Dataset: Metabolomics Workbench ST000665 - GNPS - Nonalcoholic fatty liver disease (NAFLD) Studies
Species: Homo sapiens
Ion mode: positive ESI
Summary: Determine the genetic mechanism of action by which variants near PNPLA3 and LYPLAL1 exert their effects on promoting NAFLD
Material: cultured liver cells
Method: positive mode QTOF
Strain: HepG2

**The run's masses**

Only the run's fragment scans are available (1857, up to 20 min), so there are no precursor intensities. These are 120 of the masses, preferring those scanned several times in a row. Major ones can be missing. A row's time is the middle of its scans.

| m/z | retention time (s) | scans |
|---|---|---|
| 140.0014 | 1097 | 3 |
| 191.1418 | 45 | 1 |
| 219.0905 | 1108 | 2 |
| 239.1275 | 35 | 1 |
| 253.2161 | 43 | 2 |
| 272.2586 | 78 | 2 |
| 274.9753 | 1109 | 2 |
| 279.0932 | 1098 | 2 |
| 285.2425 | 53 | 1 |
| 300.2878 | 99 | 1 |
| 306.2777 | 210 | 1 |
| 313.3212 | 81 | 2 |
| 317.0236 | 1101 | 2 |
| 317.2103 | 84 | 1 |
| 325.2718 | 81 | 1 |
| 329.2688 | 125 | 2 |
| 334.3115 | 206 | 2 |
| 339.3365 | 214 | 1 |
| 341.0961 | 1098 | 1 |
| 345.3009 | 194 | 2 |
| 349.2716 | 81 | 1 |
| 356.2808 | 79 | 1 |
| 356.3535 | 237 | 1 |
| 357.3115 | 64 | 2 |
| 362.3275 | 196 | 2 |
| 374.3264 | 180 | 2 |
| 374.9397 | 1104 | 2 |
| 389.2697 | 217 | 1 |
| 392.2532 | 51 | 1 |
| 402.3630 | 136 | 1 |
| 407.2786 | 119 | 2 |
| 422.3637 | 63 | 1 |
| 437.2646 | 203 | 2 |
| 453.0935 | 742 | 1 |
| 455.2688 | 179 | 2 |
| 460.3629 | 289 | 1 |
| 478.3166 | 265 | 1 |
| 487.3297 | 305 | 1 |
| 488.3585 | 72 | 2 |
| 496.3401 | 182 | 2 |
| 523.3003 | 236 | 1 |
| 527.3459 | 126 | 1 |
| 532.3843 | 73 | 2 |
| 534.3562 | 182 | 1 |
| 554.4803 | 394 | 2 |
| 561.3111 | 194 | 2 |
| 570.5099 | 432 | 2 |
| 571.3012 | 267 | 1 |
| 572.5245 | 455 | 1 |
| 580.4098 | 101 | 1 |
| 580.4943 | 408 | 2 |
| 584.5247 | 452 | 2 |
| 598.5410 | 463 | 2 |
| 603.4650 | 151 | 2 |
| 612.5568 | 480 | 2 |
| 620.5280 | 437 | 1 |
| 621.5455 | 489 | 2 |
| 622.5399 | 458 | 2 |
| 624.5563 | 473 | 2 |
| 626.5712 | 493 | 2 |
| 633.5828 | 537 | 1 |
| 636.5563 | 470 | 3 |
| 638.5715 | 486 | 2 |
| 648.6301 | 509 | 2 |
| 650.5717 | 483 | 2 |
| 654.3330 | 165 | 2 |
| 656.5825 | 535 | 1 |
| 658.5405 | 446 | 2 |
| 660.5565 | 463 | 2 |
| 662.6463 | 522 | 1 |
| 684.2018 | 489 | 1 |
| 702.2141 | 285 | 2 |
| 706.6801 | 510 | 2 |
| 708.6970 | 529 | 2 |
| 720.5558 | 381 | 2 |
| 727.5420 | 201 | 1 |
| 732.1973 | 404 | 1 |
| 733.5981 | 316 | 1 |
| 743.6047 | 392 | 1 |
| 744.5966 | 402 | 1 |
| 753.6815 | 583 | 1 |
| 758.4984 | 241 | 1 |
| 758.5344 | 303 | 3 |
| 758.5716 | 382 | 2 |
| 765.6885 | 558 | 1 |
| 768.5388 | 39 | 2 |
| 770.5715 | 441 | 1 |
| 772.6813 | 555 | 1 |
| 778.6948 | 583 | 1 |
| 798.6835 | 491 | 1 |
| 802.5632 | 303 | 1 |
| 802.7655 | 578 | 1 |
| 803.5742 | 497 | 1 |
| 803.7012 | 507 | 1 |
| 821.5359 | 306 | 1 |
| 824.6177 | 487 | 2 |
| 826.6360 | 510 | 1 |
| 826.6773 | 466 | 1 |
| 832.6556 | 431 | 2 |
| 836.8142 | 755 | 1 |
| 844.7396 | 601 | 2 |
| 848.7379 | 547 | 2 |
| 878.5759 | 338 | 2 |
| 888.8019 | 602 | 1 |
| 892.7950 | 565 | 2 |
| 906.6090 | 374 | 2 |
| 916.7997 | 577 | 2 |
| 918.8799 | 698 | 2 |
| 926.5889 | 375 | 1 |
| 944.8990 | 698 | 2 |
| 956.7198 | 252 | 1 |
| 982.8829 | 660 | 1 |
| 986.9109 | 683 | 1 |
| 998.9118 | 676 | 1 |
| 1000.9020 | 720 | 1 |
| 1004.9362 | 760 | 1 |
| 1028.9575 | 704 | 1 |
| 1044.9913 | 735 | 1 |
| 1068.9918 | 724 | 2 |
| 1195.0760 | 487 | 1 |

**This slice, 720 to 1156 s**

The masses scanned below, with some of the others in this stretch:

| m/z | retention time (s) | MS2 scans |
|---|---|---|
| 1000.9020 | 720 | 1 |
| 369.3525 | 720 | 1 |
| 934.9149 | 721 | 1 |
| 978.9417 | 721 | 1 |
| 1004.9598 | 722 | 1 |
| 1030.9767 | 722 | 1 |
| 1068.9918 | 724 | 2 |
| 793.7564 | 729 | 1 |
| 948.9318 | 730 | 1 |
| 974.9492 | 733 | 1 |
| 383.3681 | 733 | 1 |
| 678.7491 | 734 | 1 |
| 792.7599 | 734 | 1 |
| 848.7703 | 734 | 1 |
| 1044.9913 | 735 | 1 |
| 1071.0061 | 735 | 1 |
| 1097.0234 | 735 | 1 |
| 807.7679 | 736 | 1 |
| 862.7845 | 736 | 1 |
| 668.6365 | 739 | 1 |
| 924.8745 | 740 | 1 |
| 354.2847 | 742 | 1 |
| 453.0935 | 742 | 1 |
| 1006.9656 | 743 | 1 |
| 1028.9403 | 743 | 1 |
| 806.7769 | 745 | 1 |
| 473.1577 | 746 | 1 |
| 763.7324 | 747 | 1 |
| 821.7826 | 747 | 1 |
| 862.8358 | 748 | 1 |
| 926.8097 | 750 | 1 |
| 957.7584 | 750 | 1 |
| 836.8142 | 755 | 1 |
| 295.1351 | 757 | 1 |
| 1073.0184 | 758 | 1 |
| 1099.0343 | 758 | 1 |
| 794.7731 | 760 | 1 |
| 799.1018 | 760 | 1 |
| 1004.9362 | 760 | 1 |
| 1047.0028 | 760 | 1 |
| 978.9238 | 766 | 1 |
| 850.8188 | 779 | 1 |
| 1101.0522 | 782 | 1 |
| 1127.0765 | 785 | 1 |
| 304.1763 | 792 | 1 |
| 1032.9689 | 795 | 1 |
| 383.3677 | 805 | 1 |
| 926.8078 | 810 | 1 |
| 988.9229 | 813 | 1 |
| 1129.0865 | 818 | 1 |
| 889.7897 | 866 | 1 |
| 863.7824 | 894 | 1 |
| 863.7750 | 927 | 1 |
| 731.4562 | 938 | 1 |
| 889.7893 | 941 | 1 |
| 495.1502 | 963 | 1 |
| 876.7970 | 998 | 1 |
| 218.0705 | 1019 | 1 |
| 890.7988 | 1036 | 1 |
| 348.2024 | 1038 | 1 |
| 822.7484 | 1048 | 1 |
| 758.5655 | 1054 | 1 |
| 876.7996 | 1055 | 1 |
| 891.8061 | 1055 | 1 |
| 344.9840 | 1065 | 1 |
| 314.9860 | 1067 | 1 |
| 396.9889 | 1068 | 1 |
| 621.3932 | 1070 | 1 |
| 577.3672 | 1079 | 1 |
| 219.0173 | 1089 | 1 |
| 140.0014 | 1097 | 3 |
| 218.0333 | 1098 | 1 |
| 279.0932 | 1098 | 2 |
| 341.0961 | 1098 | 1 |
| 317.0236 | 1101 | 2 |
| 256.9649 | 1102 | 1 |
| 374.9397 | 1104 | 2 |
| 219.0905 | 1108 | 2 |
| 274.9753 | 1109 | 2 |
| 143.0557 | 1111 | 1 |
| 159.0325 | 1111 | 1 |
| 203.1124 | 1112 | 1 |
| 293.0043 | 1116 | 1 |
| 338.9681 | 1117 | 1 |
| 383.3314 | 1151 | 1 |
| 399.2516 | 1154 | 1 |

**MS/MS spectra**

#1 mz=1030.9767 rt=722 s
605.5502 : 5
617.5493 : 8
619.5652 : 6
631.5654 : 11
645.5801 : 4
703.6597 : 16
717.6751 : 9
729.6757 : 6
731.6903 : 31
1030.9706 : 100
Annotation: Ion C66H128NO6+, likely [M+NH4]+ of C66H124O6; structure open.
Peak assignments: 605.5502: C39H73O4+ | 617.5493: C40H73O4+ | 619.5652: C40H75O4+ | 631.5654: C41H75O4+ | 645.5801: C42H77O4+ | 703.6597: C46H87O4+ | 717.6751: C47H89O4+ | 729.6757: C48H89O4+ | 731.6903: C48H91O4+ | 1030.9706: precursor

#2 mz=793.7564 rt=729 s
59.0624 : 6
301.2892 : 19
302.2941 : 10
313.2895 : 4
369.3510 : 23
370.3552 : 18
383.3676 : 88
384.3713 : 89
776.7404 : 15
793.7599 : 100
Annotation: Tentative composition C54H98NO2+. What was isolated is the M+1 isotope of that ion.

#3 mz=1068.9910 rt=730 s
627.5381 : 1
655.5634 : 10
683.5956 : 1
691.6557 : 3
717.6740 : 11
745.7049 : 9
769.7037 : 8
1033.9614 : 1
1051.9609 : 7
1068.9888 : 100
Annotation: Ion C69H130NO6+, likely [M+NH4]+ of C69H126O6; structure open. Likely class: Glycerolipids.
Peak assignments: 627.5381: C41H71O4+ | 655.5634: C43H75O4+ | 683.5956: C45H79O4+ | 717.6740: C47H89O4+ | 745.7049: C49H93O4+ | 769.7037: C51H93O4+ | 1033.9614: C69H125O5+ (loss of H2O + NH3) | 1051.9609: C69H127O6+ (loss of NH3) | 1068.9888: precursor

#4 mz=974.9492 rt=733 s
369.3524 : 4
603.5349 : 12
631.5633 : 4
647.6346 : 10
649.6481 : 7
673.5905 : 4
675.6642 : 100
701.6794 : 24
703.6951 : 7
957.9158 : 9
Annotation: Tentative composition C63H124NO5+.
Peak assignments: 647.6346: C43H83O3+ | 649.6481: C43H85O3+ | 675.6642: C45H87O3+ | 701.6794: C47H89O3+ | 703.6951: C47H91O3+ | 957.9158: C63H121O5+ (loss of NH3)

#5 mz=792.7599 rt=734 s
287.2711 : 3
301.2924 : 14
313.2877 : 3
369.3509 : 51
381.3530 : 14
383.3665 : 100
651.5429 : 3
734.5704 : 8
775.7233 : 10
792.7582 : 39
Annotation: Ion C54H98NO2+, likely [M+NH4]+ of C54H94O2; structure open.
Structure candidates for C54H94O2 [M+NH4]+, most likely first: CCCCCCCC=CCC=CCCCCCCCCCCCCCC(=O)OC1CCC2(C)C(=CCC3C2CCC2(C)C(C(C)CCC(C)C(C)C)CCC32)C1 (in silico): 10% | none of these: 90%
Peak assignments: 369.3509: C27H45+ | 381.3530: C28H45+ | 383.3665: C28H47+ | 792.7582: precursor

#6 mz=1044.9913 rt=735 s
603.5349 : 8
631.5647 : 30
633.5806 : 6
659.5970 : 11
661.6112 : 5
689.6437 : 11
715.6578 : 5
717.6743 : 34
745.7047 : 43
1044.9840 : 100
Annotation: Tentative composition C67H130NO6+.
Peak assignments: 603.5349: C39H71O4+ | 631.5647: C41H75O4+ | 633.5806: C41H77O4+ | 659.5970: C43H79O4+ | 661.6112: C43H81O4+ | 689.6437: C45H85O4+ | 715.6578: C47H87O4+ | 717.6743: C47H89O4+ | 745.7047: C49H93O4+ | 1044.9840: precursor

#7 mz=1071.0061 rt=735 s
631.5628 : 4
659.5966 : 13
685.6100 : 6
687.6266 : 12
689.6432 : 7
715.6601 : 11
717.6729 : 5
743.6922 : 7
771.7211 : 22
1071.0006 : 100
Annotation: Tentative composition C69H132NO6+.
Peak assignments: 631.5628: C41H75O4+ | 659.5966: C43H79O4+ | 685.6100: C45H81O4+ | 687.6266: C45H83O4+ | 689.6432: C45H85O4+ | 715.6601: C47H87O4+ | 717.6729: C47H89O4+ | 743.6922: C49H91O4+ | 771.7211: C51H95O4+ | 1071.0006: precursor

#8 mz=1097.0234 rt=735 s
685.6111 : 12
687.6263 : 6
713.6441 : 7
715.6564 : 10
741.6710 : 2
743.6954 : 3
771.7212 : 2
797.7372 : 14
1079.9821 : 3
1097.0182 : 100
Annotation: Tentative composition C71H134NO6+.
Peak assignments: 685.6111: C45H81O4+ | 687.6263: C45H83O4+ | 713.6441: C47H85O4+ | 715.6564: C47H87O4+ | 743.6954: C49H91O4+ | 771.7212: C51H95O4+ | 797.7372: C53H97O4+ | 1097.0182: precursor

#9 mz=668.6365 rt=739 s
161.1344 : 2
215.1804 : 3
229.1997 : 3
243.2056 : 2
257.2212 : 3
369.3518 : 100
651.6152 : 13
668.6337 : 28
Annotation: Fragments are those of a cholesteryl ester. Mass fits CE 18:1, C45H78O2, as [M+NH4]+.
Peak assignments: 369.3518: C27H45+ | 668.6337: precursor

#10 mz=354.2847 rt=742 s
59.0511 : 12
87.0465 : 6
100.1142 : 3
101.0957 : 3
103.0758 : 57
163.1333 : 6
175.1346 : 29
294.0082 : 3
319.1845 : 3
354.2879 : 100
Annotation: Ion C17H40NO6+, likely [M+NH4]+ of C17H36O6; structure open.
Structure candidates for C17H36O6 [M+NH4]+, most likely first: CCCCOCCOCCOCOCCOCCOCCCC: 45% | none of these: 55%
Peak assignments: 101.0957: C6H13O+ | 103.0758: C5H11O2+ | 163.1333: C8H19O3+ | 175.1346: C9H19O3+ | 354.2879: precursor

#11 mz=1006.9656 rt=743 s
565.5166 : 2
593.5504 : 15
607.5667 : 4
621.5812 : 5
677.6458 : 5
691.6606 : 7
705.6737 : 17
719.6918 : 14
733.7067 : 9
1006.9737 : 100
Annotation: Tentative composition C64H128NO6+.
Peak assignments: 565.5166: C36H69O4+ | 593.5504: C38H73O4+ | 607.5667: C39H75O4+ | 621.5812: C40H77O4+ | 677.6458: C44H85O4+ | 691.6606: C45H87O4+ | 705.6737: C46H89O4+ | 719.6918: C47H91O4+ | 733.7067: C48H93O4+ | 1006.9737: precursor

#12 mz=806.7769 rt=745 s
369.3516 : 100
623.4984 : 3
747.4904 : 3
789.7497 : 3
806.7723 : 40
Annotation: Tentatively the lipid CE 28:2 (C55H96O2, [M+NH4]+).
Peak assignments: 369.3516: C27H45+ | 806.7723: precursor

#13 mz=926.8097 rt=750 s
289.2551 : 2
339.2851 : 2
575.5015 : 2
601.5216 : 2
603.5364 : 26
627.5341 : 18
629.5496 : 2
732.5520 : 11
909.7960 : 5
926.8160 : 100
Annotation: Ion C59H108NO6+, likely [M+NH4]+ of C59H104O6; structure open.
Peak assignments: 289.2551: C20H33O+ | 575.5015: C37H67O4+ | 601.5216: C39H69O4+ | 603.5364: C39H71O4+ | 627.5341: C41H71O4+ | 629.5496: C41H73O4+ | 909.7960: C59H105O6+ (loss of NH3) | 926.8160: precursor

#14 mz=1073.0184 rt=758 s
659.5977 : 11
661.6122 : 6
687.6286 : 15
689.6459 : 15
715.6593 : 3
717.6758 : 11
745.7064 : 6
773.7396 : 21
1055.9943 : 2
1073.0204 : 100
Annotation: Tentative composition C69H134NO6+.
Peak assignments: 659.5977: C43H79O4+ | 661.6122: C43H81O4+ | 687.6286: C45H83O4+ | 689.6459: C45H85O4+ | 715.6593: C47H87O4+ | 717.6758: C47H89O4+ | 745.7064: C49H93O4+ | 773.7396: C51H97O4+ | 1055.9943: C69H131O6+ (loss of NH3) | 1073.0204: precursor

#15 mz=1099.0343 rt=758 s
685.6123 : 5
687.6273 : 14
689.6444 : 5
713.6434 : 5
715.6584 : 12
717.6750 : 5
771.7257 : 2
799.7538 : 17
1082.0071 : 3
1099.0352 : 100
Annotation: Ion C71H136NO6+, likely [M+NH4]+ of C71H132O6; structure open.
Peak assignments: 685.6123: C45H81O4+ | 687.6273: C45H83O4+ | 689.6444: C45H85O4+ | 713.6434: C47H85O4+ | 715.6584: C47H87O4+ | 717.6750: C47H89O4+ | 771.7257: C51H95O4+ | 799.7538: C53H99O4+ | 1082.0071: C71H133O6+ (loss of NH3) | 1099.0352: precursor

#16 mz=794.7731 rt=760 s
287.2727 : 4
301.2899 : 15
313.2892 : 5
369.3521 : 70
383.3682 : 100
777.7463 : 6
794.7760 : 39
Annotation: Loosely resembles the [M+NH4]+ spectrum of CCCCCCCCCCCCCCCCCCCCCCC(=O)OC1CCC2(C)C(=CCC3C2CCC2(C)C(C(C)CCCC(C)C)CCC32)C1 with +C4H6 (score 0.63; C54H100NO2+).

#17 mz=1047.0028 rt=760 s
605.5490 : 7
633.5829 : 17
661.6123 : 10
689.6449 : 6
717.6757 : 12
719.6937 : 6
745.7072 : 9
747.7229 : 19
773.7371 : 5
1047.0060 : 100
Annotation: Tentative composition C67H132NO6+.
Peak assignments: 605.5490: C39H73O4+ | 633.5829: C41H77O4+ | 661.6123: C43H81O4+ | 689.6449: C45H85O4+ | 717.6757: C47H89O4+ | 719.6937: C47H91O4+ | 745.7072: C49H93O4+ | 747.7229: C49H95O4+ | 773.7371: C51H97O4+ | 1047.0060: precursor

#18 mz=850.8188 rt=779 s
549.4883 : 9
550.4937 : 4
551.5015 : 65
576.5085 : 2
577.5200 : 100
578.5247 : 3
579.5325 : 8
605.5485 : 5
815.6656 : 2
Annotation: Tentative composition C54H108NO5+.

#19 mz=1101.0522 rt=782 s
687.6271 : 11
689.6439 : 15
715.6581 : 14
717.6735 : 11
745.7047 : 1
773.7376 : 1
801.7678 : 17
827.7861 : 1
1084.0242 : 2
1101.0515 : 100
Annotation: Tentative composition C71H138NO6+.
Peak assignments: 687.6271: C45H83O4+ | 689.6439: C45H85O4+ | 715.6581: C47H87O4+ | 717.6735: C47H89O4+ | 745.7047: C49H93O4+ | 773.7376: C51H97O4+ | 801.7678: C53H101O4+ | 827.7861: C55H103O4+ | 1084.0242: C71H135O6+ (loss of NH3) | 1101.0515: precursor

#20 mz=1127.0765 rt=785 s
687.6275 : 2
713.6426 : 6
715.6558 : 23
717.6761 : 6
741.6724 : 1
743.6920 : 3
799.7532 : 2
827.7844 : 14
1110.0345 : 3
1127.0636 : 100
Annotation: Tentative composition C73H140NO6+.
Peak assignments: 687.6275: C45H83O4+ | 713.6426: C47H85O4+ | 717.6761: C47H89O4+ | 741.6724: C49H89O4+ | 743.6920: C49H91O4+ | 799.7532: C53H99O4+ | 827.7844: C55H103O4+ | 1127.0636: precursor

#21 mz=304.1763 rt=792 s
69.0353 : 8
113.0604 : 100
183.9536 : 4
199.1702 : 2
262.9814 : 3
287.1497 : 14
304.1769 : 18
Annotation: Tentatively C=C(C)C(=O)OCCOCCOCCOC(=O)C(=C)C or a related isomer (C14H22O6, [M+NH4]+). Likely class: Carboxylic acids and derivatives.
Structure candidates for C14H22O6 [M+NH4]+, most likely first: C=C(C)C(=O)OCCOCCOCCOC(=O)C(=C)C: 47% | none of these: 53%
Peak assignments: 113.0604: C6H9O2+ | 287.1497: C14H23O6+ (loss of NH3) | 304.1769: precursor

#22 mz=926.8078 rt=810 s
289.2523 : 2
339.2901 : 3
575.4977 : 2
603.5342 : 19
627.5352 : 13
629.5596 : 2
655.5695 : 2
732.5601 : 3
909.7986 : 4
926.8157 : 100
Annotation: Ion C59H108NO6+, likely [M+NH4]+ of C59H104O6; structure open.
Peak assignments: 289.2523: C20H33O+ | 339.2901: C21H39O3+ | 603.5342: C39H71O4+ | 627.5352: C41H71O4+ | 655.5695: C43H75O4+ | 909.7986: C59H105O6+ (loss of NH3) | 926.8157: precursor

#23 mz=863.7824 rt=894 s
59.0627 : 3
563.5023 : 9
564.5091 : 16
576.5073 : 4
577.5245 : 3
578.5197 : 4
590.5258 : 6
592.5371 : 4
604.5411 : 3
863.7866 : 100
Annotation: Best formula C53H99NO6 as [M+NH4]+; not identified further.
Peak assignments: 577.5245: C37H69O4+ | 578.5197: C36H68NO4+ | 863.7866: precursor

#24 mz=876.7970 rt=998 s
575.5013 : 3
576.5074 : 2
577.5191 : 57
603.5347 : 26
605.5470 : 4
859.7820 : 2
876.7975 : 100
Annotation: Ion C55H106NO6+, likely [M+NH4]+ of C55H102O6; structure open. Likely class: Glycerolipids.
Peak assignments: 575.5013: C37H67O4+ | 577.5191: C37H69O4+ | 603.5347: C39H71O4+ | 605.5470: C39H73O4+ | 876.7975: precursor

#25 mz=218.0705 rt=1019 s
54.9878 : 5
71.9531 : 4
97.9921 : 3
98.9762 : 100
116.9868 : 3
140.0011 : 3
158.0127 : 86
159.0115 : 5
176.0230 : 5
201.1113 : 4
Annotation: Probably not a sample metabolite as such: calcium adduct ion, CaC7H16NO4+.

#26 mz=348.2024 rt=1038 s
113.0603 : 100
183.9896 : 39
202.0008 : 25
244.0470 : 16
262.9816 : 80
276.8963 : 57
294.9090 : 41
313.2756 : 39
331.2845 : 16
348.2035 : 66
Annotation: Tentatively Tetraethylene glycol dimethacrylate, C=C(C)C(=O)OCCOCCOCCOCCOC(=O)C(=C)C or a related isomer (C16H26O7, [M+NH4]+). Some main peaks are unassigned, so the spectrum may be mixed.

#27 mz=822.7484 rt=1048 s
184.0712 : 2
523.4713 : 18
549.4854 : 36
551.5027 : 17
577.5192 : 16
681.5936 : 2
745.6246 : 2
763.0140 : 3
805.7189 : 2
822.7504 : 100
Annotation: Ion C51H100NO6+, likely [M+NH4]+ of C51H96O6; structure open. Likely class: Glycerolipids.
Peak assignments: 523.4713: C33H63O4+ | 549.4854: C35H65O4+ | 551.5027: C35H67O4+ | 577.5192: C37H69O4+ | 822.7504: precursor

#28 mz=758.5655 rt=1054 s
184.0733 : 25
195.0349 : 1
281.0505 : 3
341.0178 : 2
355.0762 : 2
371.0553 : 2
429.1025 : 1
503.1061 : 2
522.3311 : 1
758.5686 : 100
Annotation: Lipid PC 34:2 (C42H80NO8P, [M+H]+); chains and positions are not fixed.
Peak assignments: 184.0733: C5H15NO4P+ | 758.5686: precursor

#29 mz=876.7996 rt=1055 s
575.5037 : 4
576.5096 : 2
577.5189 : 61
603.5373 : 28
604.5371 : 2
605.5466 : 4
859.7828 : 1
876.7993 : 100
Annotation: triacylglycerol; TG 52:2; C55H102O6; [M+NH4]+. Sum composition; the individual chains are not resolved.
Peak assignments: 575.5037: C37H67O4+ | 577.5189: C37H69O4+ | 603.5373: C39H71O4+ | 876.7993: precursor

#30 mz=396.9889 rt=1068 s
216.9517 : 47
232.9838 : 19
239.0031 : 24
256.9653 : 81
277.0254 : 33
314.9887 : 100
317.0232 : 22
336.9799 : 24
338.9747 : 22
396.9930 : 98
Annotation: Likely inorganic or metal-containing ion.

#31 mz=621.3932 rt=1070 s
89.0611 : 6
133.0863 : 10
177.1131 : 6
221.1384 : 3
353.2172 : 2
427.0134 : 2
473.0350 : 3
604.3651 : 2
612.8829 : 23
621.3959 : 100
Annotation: Neutral losses: NH3 to 604.3651. Fragments with one fitting formula: 89.0611 C4H9O2+.

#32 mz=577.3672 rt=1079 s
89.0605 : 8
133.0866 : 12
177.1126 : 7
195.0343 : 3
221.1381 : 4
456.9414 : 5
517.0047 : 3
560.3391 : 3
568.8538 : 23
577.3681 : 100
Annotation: Neutral losses: NH3 to 560.3391. Fragments with one fitting formula: 89.0605 C4H9O2+.

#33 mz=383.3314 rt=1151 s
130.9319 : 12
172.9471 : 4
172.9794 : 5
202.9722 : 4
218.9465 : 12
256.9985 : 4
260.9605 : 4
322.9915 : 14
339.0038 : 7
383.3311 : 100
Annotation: No confident match or formula.

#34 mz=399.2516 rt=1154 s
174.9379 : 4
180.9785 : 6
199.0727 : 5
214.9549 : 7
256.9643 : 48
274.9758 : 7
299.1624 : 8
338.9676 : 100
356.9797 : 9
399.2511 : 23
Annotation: Tentative composition C18H40O7P+. Some main peaks are unassigned, so the spectrum may be mixed.

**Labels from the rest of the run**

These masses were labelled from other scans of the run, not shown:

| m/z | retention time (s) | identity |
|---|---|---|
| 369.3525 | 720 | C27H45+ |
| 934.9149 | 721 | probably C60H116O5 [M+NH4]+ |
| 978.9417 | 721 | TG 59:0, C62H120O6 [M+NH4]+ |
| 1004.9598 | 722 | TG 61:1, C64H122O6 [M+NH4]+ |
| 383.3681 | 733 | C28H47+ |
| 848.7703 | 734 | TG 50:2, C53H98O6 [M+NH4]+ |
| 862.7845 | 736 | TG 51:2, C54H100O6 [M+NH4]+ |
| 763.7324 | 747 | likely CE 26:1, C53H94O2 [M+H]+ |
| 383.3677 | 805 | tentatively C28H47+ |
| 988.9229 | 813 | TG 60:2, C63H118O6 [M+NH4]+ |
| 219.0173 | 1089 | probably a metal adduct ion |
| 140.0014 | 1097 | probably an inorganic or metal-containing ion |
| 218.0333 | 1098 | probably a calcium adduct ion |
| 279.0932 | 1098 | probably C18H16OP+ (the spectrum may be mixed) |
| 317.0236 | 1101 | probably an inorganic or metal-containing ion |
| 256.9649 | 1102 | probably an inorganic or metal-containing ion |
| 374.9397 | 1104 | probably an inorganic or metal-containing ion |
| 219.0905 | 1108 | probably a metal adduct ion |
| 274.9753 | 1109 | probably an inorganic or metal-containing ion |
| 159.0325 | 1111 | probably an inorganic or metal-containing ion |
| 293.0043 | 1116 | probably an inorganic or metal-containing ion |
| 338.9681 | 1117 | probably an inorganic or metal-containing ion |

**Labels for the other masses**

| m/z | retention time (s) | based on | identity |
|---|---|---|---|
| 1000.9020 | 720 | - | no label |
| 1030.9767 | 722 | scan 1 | probably C66H124O6 [M+NH4]+ |
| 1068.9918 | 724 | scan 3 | probably C69H126O6 [M+NH4]+ |
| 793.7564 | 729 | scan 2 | perhaps an isotope peak of C54H98NO2+ |
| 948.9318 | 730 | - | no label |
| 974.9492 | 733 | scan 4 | tentatively C63H124NO5+ |
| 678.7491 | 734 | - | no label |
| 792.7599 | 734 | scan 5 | probably C54H94O2 [M+NH4]+ |
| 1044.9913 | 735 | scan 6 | tentatively C67H130NO6+ |
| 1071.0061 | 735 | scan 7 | tentatively C69H132NO6+ |
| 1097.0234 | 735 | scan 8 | tentatively C71H134NO6+ |
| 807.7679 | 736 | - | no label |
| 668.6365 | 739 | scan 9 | CE 18:1, C45H78O2 [M+NH4]+ |
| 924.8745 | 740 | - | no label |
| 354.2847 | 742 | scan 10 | probably C17H36O6 [M+NH4]+ |
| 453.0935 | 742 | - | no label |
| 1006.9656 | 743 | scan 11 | tentatively C64H128NO6+ |
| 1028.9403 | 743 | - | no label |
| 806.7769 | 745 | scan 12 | tentatively CE 28:2, C55H96O2 [M+NH4]+ |
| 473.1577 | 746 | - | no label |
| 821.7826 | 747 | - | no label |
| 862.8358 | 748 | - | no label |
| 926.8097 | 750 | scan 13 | probably C59H104O6 [M+NH4]+ |
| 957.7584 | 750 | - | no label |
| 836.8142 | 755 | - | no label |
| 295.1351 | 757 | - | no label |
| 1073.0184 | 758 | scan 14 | tentatively C69H134NO6+ |
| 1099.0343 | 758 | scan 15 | probably C71H132O6 [M+NH4]+ |
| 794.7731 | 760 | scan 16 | no label |
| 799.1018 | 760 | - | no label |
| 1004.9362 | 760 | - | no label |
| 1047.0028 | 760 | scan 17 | tentatively C67H132NO6+ |
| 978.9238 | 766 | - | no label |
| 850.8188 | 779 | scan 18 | tentatively C54H108NO5+ |
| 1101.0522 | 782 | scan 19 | tentatively C71H138NO6+ |
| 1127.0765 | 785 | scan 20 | tentatively C73H140NO6+ |
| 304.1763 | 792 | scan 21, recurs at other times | tentatively C=C(C)C(=O)OCCOCCOCCOC(=O)C(=C)C or an isomer, C14H22O6 [M+NH4]+, usually a lab contaminant (perhaps background, or a peak's tail) |
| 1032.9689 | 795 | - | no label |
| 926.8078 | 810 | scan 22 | probably C59H104O6 [M+NH4]+ |
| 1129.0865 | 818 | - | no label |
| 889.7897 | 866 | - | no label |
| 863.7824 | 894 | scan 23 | probably C53H99NO6 [M+NH4]+ |
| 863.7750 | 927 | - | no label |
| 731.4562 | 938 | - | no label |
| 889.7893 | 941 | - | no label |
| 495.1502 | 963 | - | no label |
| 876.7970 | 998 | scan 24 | probably C55H102O6 [M+NH4]+ |
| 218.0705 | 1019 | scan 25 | probably a calcium adduct ion |
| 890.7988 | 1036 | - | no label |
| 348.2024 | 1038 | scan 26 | tentatively Tetraethylene glycol dimethacrylate or an isomer, C16H26O7 [M+NH4]+ (the spectrum may be mixed), usually a lab contaminant |
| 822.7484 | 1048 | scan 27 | probably C51H96O6 [M+NH4]+ |
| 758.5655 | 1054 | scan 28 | PC 34:2, C42H80NO8P [M+H]+ |
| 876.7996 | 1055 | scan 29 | TG 52:2, C55H102O6 [M+NH4]+ |
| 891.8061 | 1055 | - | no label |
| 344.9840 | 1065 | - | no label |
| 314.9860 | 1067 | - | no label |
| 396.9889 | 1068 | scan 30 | probably an inorganic or metal-containing ion |
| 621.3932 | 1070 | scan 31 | no label |
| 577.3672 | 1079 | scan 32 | no label |
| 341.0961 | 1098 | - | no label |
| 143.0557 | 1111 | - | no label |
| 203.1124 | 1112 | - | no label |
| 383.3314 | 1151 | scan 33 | no label |
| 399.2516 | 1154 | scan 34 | tentatively C18H40O7P+ (the spectrum may be mixed) |